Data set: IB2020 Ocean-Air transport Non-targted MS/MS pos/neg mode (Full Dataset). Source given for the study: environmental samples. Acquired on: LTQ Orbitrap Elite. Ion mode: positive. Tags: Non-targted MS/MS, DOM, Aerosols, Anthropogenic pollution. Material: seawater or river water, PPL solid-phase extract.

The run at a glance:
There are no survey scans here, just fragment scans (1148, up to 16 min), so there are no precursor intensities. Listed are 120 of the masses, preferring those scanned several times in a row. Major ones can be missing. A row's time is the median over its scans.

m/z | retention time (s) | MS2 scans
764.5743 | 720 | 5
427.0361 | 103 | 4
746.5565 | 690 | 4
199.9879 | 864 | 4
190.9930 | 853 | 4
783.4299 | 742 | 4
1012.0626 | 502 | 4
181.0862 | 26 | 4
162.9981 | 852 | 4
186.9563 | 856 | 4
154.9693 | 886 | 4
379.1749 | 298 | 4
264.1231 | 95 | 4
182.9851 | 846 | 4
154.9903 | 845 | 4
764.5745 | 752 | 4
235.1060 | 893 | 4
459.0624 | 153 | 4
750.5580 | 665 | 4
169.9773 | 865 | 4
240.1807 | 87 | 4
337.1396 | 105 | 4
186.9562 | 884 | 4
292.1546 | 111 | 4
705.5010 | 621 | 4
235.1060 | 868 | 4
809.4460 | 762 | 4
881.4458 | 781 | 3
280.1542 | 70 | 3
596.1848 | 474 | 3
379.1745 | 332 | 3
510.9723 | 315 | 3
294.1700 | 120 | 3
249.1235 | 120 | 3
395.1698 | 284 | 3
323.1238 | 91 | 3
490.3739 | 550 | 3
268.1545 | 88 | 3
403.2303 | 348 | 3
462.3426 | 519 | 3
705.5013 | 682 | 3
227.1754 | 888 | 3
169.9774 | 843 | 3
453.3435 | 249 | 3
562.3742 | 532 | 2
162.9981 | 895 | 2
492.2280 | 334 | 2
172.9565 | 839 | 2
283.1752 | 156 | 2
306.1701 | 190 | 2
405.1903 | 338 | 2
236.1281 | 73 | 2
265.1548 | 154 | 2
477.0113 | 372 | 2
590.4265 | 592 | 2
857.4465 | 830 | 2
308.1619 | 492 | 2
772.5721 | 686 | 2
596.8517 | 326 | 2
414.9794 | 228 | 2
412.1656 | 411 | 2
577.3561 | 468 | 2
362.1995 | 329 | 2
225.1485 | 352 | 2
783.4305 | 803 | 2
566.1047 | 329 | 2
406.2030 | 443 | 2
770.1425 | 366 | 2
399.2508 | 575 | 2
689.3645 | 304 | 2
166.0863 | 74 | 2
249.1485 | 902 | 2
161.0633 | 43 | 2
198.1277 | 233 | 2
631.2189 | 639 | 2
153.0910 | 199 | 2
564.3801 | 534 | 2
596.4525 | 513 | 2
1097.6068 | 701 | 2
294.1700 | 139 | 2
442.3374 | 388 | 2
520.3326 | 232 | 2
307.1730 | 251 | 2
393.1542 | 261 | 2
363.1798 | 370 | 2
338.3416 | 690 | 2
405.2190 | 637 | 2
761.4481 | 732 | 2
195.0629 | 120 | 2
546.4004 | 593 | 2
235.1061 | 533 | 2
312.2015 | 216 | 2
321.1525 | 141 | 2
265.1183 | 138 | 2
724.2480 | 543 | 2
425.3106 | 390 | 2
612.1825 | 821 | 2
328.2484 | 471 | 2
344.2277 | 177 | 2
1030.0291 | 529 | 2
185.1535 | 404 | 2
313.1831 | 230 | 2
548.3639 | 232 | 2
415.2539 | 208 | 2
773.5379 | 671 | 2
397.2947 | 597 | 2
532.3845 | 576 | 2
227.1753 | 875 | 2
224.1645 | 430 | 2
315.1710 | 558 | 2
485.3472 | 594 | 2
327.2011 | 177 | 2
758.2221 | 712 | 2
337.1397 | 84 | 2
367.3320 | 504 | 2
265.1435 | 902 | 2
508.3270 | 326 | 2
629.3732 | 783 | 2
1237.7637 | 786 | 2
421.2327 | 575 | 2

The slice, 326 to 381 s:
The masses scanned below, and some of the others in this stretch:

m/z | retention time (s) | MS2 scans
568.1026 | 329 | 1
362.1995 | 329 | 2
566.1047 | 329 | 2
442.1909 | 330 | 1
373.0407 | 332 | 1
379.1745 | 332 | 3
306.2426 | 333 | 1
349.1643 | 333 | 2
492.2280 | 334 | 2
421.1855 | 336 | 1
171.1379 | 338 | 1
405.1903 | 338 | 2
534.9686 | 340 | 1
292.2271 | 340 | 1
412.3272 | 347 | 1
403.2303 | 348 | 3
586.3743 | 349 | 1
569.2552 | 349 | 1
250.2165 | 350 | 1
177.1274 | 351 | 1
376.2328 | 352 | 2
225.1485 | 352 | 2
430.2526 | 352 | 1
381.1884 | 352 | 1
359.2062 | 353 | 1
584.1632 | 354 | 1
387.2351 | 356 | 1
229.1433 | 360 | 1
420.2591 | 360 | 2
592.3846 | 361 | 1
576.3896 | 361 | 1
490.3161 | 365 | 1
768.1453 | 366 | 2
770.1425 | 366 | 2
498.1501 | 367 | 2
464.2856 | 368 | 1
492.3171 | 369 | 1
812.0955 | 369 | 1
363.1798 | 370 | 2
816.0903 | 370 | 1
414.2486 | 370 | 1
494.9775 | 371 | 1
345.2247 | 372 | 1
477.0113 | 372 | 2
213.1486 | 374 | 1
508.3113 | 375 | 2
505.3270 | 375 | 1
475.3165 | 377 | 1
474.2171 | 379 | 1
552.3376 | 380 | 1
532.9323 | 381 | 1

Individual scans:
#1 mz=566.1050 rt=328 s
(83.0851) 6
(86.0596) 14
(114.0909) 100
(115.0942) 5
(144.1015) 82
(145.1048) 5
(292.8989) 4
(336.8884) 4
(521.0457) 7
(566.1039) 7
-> Small ions: 144.1015 C7H14NO2+, 114.0909 C6H12NO+, 86.0596 C4H8NO+, 83.0851 C6H11+.

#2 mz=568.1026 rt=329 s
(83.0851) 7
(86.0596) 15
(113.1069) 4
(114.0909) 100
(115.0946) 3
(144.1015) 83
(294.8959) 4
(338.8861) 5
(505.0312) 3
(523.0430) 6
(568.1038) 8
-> Small ions: 144.1015 C7H14NO2+, 114.0909 C6H12NO+, 86.0596 C4H8NO+, 83.0851 C6H11+. Candidate ion formulas, none certain: C15H27N3O18P+ 0.11.

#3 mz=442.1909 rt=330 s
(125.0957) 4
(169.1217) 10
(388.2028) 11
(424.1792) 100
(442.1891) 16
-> Losses from the precursor: H2O to 424.1792. Small ions: 169.1217 C10H17O2+. Candidate ion formulas, none certain: C23H34Cl2NO3+ 0.11.

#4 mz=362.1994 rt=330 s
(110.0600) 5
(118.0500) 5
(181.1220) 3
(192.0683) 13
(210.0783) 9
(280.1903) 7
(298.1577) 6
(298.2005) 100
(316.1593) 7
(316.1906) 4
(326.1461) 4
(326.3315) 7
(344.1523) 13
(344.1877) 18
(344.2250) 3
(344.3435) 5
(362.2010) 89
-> Losses from the precursor: H2O to 344.1877. Candidate ion formulas, none certain: C17H32NO5S+ 0.79. The first would be C17H31NO5S as [M+H]+. Under C17H32NO5S+: fragment formulas: 344.1877 C17H30NO4S+, 298.2005 C16H28NO4+, 280.1903 C16H26NO3+, 210.0783 C7H16NO4S+, 192.0683 C7H14NO3S+, 118.0500 C4H8NO3+, 110.0600 C6H8NO+.

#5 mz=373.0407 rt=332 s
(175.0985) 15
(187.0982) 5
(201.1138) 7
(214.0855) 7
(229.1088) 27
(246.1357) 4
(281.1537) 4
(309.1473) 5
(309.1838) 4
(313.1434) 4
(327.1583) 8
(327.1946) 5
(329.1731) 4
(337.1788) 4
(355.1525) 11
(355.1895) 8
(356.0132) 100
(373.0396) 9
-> Losses from the precursor: NH3 to 356.0132. Candidate ion formulas, none certain: C18H14ClN2O3S+ 0.19.

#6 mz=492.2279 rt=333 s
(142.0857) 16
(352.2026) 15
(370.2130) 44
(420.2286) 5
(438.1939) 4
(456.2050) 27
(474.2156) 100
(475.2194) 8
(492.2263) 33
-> Losses from the precursor: H2O to 474.2156, 2 H2O to 456.2050. Small ions: 142.0857 C7H12NO2+.

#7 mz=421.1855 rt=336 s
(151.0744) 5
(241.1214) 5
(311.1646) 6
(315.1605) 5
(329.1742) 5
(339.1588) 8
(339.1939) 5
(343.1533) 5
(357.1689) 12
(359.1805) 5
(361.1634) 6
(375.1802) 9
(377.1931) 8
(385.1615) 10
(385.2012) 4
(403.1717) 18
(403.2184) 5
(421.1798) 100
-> Losses from the precursor: CO2 to 377.1931, C2H4O2 to 361.1634, CH2O2 + H2O to 357.1689, C6H12O6 to 241.1214.

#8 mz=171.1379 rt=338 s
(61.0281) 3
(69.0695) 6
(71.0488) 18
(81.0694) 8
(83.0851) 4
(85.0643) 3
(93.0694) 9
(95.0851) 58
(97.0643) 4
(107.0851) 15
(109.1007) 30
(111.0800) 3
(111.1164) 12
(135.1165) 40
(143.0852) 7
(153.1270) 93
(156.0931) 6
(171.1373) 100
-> C10H19O2+; most likely C10H18O2 as [M+H]+. No structure assigned.
Structure candidates for C10H18O2 [M+H]+, most likely first:
- 21% 3-propan-2-ylheptane-2,6-dione, CC(=O)CCC(C(C)=O)C(C)C
- 8% delta-Decalactone, CCCCCC1CCCC(=O)O1
- 4% decane-2,9-dione, CC(=O)CCCCCCC(C)=O
- 67% other
Assigned peaks:
- 69.0695 C5H9+
- 71.0488 C4H7O+
- 81.0694 C6H9+
- 83.0851 C6H11+
- 93.0694 C7H9+
- 95.0851 C7H11+
- 97.0643 C6H9O+
- 107.0851 C8H11+
- 109.1007 C8H13+
- 111.1164 C8H15+
- 135.1165 C10H15+
- 153.1270 C10H17O+
- 171.1373 C10H19O2+ (precursor)

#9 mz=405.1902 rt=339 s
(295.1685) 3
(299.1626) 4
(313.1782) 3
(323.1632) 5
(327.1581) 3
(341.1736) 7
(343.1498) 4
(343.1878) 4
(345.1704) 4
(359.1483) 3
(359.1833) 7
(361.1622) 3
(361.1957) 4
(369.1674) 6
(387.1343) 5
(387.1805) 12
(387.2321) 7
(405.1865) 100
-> Losses from the precursor: 2 H2O to 369.1674, CH2O2 to 359.1833, CH2O2 + H2O to 341.1736.

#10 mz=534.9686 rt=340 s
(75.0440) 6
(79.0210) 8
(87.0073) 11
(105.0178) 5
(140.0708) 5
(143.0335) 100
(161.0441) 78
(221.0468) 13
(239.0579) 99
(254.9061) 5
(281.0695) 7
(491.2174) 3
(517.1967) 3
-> Small ions: 161.0441 C6H9O5+, 143.0335 C6H7O4+, 105.0178 C3H5O4+, 87.0073 C3H3O3+, 75.0440 C3H7O2+.

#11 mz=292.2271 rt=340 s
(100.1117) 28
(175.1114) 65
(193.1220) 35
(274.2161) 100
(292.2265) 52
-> C18H30NO2+; most likely C18H29NO2 as [M+H]+. No structure assigned.
Structure candidates, most likely first:
- 12% 2-(azepan-1-yl)-1-(3-ethoxyphenyl)-2-methylpropan-1-ol, CCOc1cccc(C(O)C(C)(C)N2CCCCCC2)c1 as [M+H]+
- 4% CC12CCC3C(CCC45CC34CCC5=O)C1CCC2O as [M+NH4]+
- 4% CC12CCC3C(CCC4NC(=O)CCC43C)C1CCC2O as [M+H]+
- 80% other
Assigned peaks:
- 100.1117 C6H14N+
- 175.1114 C12H15O+
- 193.1220 C12H17O2+
- 274.2161 C18H28NO+
- 292.2265 C18H30NO2+ (precursor)

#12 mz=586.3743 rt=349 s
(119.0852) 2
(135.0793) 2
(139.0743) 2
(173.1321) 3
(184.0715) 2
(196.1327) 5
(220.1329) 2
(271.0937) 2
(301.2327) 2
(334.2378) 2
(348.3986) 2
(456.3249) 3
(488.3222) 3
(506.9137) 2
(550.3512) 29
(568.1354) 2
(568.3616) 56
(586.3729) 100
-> Ion formula probably C34H52NO7+.
Assigned peaks:
- 119.0852 C9H11+
- 139.0743 C8H11O2+
- 173.1321 C13H17+
- 196.1327 C11H18NO2+
- 220.1329 C13H18NO2+
- 456.3249 C32H42NO+
- 550.3512 C34H48NO5+
- 568.3616 C34H50NO6+
- 586.3729 C34H52NO7+ (precursor)

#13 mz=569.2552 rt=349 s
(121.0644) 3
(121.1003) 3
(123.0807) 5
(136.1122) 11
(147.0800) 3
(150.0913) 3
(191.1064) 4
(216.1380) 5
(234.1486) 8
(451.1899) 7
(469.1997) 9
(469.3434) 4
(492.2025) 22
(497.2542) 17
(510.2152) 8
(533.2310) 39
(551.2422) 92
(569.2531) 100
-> Losses from the precursor: H2O to 551.2422, 2 H2O to 533.2310.

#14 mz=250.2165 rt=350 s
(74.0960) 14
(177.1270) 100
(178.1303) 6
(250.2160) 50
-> C16H28NO+; most likely C16H27NO as [M+H]+. No structure assigned. Likely class: Benzene and substituted derivatives.
Assigned peaks:
- 74.0960 C4H12N+
- 177.1270 C12H17O+
- 250.2160 C16H28NO+ (precursor)

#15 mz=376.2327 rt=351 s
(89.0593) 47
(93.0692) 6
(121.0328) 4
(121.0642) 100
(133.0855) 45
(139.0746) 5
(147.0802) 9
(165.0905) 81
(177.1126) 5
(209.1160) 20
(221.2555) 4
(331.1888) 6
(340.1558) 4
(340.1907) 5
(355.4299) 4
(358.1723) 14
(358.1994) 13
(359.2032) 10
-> [M+NH4]+ of C18H30O7, probably OCCOCCOCCOCCOCCOCCOc1ccccc1.
Structure candidates for C18H30O7 [M+NH4]+, most likely first:
- 76% OCCOCCOCCOCCOCCOCCOc1ccccc1
- 24% other
Assigned peaks:
- 89.0593 C4H9O2+ (piece *CCOCCO)
- 93.0692 C7H9+
- 121.0642 C8H9O+ (piece *CCOc1ccccc1)
- 133.0855 C6H13O3+ (piece *CCOCCOCCO)
- 139.0746 C8H11O2+ (piece *OCCOc1ccccc1)
- 147.0802 C10H11O+
- 165.0905 C10H13O2+ (piece *CCOCCOc1ccccc1)

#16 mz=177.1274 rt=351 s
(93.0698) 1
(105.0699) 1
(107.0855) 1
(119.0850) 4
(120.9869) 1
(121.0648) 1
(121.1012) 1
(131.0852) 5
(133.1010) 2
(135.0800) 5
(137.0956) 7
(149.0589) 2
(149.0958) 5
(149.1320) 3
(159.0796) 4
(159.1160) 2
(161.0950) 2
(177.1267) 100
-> Composition C12H17O+; not identified further.
Assigned peaks:
- 93.0698 C7H9+
- 105.0699 C8H9+
- 107.0855 C8H11+
- 119.0850 C9H11+
- 121.0648 C8H9O+
- 121.1012 C9H13+
- 131.0852 C10H11+
- 133.1010 C10H13+
- 135.0800 C9H11O+
- 137.0956 C9H13O+
- 149.0958 C10H13O+
- 149.1320 C11H17+
- 159.1160 C12H15+
- 161.0950 C11H13O+
- 177.1267 C12H17O+ (precursor)

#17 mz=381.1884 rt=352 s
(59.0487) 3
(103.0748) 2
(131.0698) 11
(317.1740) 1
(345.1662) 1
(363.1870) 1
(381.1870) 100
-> Comes out with scan 15, and the two masses fit one molecule, C18H30O7, as [M+NH4]+ there and [M+Na]+ here. That would make the ion C18H30NaO7+.
Assigned peaks:
- 59.0487 C3H7O+
- 103.0748 C5H11O2+
- 131.0698 C6H11O3+
- 381.1870 C18H30NaO7+ (precursor)

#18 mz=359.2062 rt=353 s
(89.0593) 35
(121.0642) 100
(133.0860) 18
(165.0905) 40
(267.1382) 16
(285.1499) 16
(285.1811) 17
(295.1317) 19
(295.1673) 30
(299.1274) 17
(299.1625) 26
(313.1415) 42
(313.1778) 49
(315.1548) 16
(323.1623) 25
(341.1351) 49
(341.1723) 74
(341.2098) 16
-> Ion formula probably C18H31O7+.

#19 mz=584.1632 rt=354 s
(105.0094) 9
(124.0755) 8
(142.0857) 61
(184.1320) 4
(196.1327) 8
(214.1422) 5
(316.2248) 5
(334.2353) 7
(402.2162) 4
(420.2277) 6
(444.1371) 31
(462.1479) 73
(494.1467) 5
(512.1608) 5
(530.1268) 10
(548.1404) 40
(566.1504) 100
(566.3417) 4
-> Losses from the precursor: H2O to 566.1504, 2 H2O to 548.1404. Small ions: 142.0857 C7H12NO2+, 124.0755 C7H10NO+.

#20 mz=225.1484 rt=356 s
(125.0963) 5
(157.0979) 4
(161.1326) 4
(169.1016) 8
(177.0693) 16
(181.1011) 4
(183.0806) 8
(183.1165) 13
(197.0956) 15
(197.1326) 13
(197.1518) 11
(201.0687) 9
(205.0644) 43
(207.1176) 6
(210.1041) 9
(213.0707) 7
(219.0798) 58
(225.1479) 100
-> Ion formula probably C13H21O3+. A better scan would help confirm this.

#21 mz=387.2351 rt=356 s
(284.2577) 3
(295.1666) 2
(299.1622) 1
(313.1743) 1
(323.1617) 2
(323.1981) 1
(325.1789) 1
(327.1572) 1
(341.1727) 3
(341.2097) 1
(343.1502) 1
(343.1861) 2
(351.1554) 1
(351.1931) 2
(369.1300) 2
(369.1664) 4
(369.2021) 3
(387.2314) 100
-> Ion formula probably C18H36NaO7+. This ion alone may not settle the call.

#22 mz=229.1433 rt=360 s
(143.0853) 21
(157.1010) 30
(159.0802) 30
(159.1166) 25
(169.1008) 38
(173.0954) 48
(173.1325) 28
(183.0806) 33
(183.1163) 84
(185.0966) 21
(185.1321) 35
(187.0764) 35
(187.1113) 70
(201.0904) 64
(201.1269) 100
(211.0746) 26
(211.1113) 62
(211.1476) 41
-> Composition C12H21O4+; not identified further. A better scan would help confirm this.

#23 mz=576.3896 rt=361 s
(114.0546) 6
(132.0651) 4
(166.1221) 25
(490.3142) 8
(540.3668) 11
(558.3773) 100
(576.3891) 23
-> Ion formula probably C33H54NO7+.
Assigned peaks:
- 114.0546 C5H8NO2+
- 132.0651 C5H10NO3+
- 166.1221 C10H16NO+
- 490.3142 C28H44NO6+
- 540.3668 C33H50NO5+
- 558.3773 C33H52NO6+
- 576.3891 C33H54NO7+ (precursor)

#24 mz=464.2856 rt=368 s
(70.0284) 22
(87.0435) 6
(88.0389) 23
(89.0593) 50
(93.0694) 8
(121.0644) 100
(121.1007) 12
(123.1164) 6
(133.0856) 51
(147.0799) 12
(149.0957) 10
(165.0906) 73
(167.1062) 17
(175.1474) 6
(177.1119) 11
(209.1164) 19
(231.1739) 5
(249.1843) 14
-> Composition C22H42NO9+; not identified further.
Assigned peaks:
- 87.0435 C4H7O2+
- 89.0593 C4H9O2+
- 93.0694 C7H9+
- 121.0644 C8H9O+
- 121.1007 C9H13+
- 123.1164 C9H15+
- 133.0856 C6H13O3+
- 147.0799 C10H11O+
- 149.0957 C10H13O+
- 165.0906 C10H13O2+
- 167.1062 C10H15O2+
- 175.1474 C13H19+
- 177.1119 C8H17O4+
- 209.1164 C12H17O3+
- 231.1739 C16H23O+
- 249.1843 C16H25O2+

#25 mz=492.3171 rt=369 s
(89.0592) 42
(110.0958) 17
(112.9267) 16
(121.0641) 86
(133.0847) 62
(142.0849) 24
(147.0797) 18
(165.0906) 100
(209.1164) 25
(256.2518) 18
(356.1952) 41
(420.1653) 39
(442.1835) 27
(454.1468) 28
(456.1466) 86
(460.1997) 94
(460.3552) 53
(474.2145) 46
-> Small ions: 165.0906 C10H13O2+, 121.0641 C8H9O+, 110.0958 C7H12N+, 89.0592 C4H9O2+.

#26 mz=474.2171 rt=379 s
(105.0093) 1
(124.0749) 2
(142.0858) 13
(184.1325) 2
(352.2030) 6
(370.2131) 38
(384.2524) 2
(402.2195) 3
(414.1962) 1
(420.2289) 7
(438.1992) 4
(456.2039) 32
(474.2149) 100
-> Losses from the precursor: H2O to 456.2039. Small ions: 142.0858 C7H12NO2+.

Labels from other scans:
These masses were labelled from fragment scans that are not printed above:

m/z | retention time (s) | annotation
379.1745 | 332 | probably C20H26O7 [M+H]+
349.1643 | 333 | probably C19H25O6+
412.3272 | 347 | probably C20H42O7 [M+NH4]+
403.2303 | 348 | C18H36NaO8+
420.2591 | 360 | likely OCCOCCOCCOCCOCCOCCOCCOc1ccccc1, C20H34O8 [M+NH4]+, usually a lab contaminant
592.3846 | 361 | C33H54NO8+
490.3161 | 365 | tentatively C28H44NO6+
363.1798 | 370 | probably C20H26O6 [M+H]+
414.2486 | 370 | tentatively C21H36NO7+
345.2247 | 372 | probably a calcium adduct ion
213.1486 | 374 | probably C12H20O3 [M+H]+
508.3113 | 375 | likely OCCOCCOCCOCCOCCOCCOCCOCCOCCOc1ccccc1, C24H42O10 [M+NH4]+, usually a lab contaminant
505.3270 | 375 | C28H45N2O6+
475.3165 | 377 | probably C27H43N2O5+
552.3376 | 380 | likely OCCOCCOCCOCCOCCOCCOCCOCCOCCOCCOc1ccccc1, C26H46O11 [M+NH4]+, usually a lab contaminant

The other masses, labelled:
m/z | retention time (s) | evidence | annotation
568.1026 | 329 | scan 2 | not assigned
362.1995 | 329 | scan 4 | not assigned
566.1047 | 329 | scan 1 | not assigned
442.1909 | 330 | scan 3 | not assigned
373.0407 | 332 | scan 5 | not assigned
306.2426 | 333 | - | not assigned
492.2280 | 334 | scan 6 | not assigned
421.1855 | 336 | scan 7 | not assigned
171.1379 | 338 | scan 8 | probably C10H18O2 [M+H]+
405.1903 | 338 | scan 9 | not assigned
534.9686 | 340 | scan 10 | not assigned
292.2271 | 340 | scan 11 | probably C18H29NO2 [M+H]+
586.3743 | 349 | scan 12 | tentatively C34H52NO7+
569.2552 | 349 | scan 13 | not assigned
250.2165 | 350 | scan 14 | probably C16H27NO [M+H]+
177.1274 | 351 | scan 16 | C12H17O+
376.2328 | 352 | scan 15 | likely OCCOCCOCCOCCOCCOCCOc1ccccc1, C18H30O7 [M+NH4]+, usually a lab contaminant
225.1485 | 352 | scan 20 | tentatively C13H21O3+
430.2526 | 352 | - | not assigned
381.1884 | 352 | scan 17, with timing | probably [M+Na]+ of the molecule that gives 376.2328 (likely OCCOCCOCCOCCOCCOCCOc1ccccc1), usually a lab contaminant
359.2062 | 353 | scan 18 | tentatively C18H31O7+
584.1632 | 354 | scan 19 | not assigned
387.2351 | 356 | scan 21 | tentatively C18H36NaO7+
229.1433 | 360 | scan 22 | probably C12H21O4+
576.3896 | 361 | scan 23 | tentatively C33H54NO7+
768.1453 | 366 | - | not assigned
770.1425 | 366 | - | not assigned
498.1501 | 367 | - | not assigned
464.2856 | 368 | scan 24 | C22H42NO9+, in a PEG-type series, so probably a contaminant
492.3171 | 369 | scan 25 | not assigned
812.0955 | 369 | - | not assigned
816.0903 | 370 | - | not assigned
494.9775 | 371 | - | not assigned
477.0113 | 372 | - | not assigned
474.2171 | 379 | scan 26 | not assigned
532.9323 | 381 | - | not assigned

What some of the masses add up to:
- At 352 s, 2 masses probably come from one molecule, likely OCCOCCOCCOCCOCCOCCOc1ccccc1 (C18H30O7), usually a lab contaminant: 376.2328 [M+NH4]+ and 381.1884 [M+Na]+.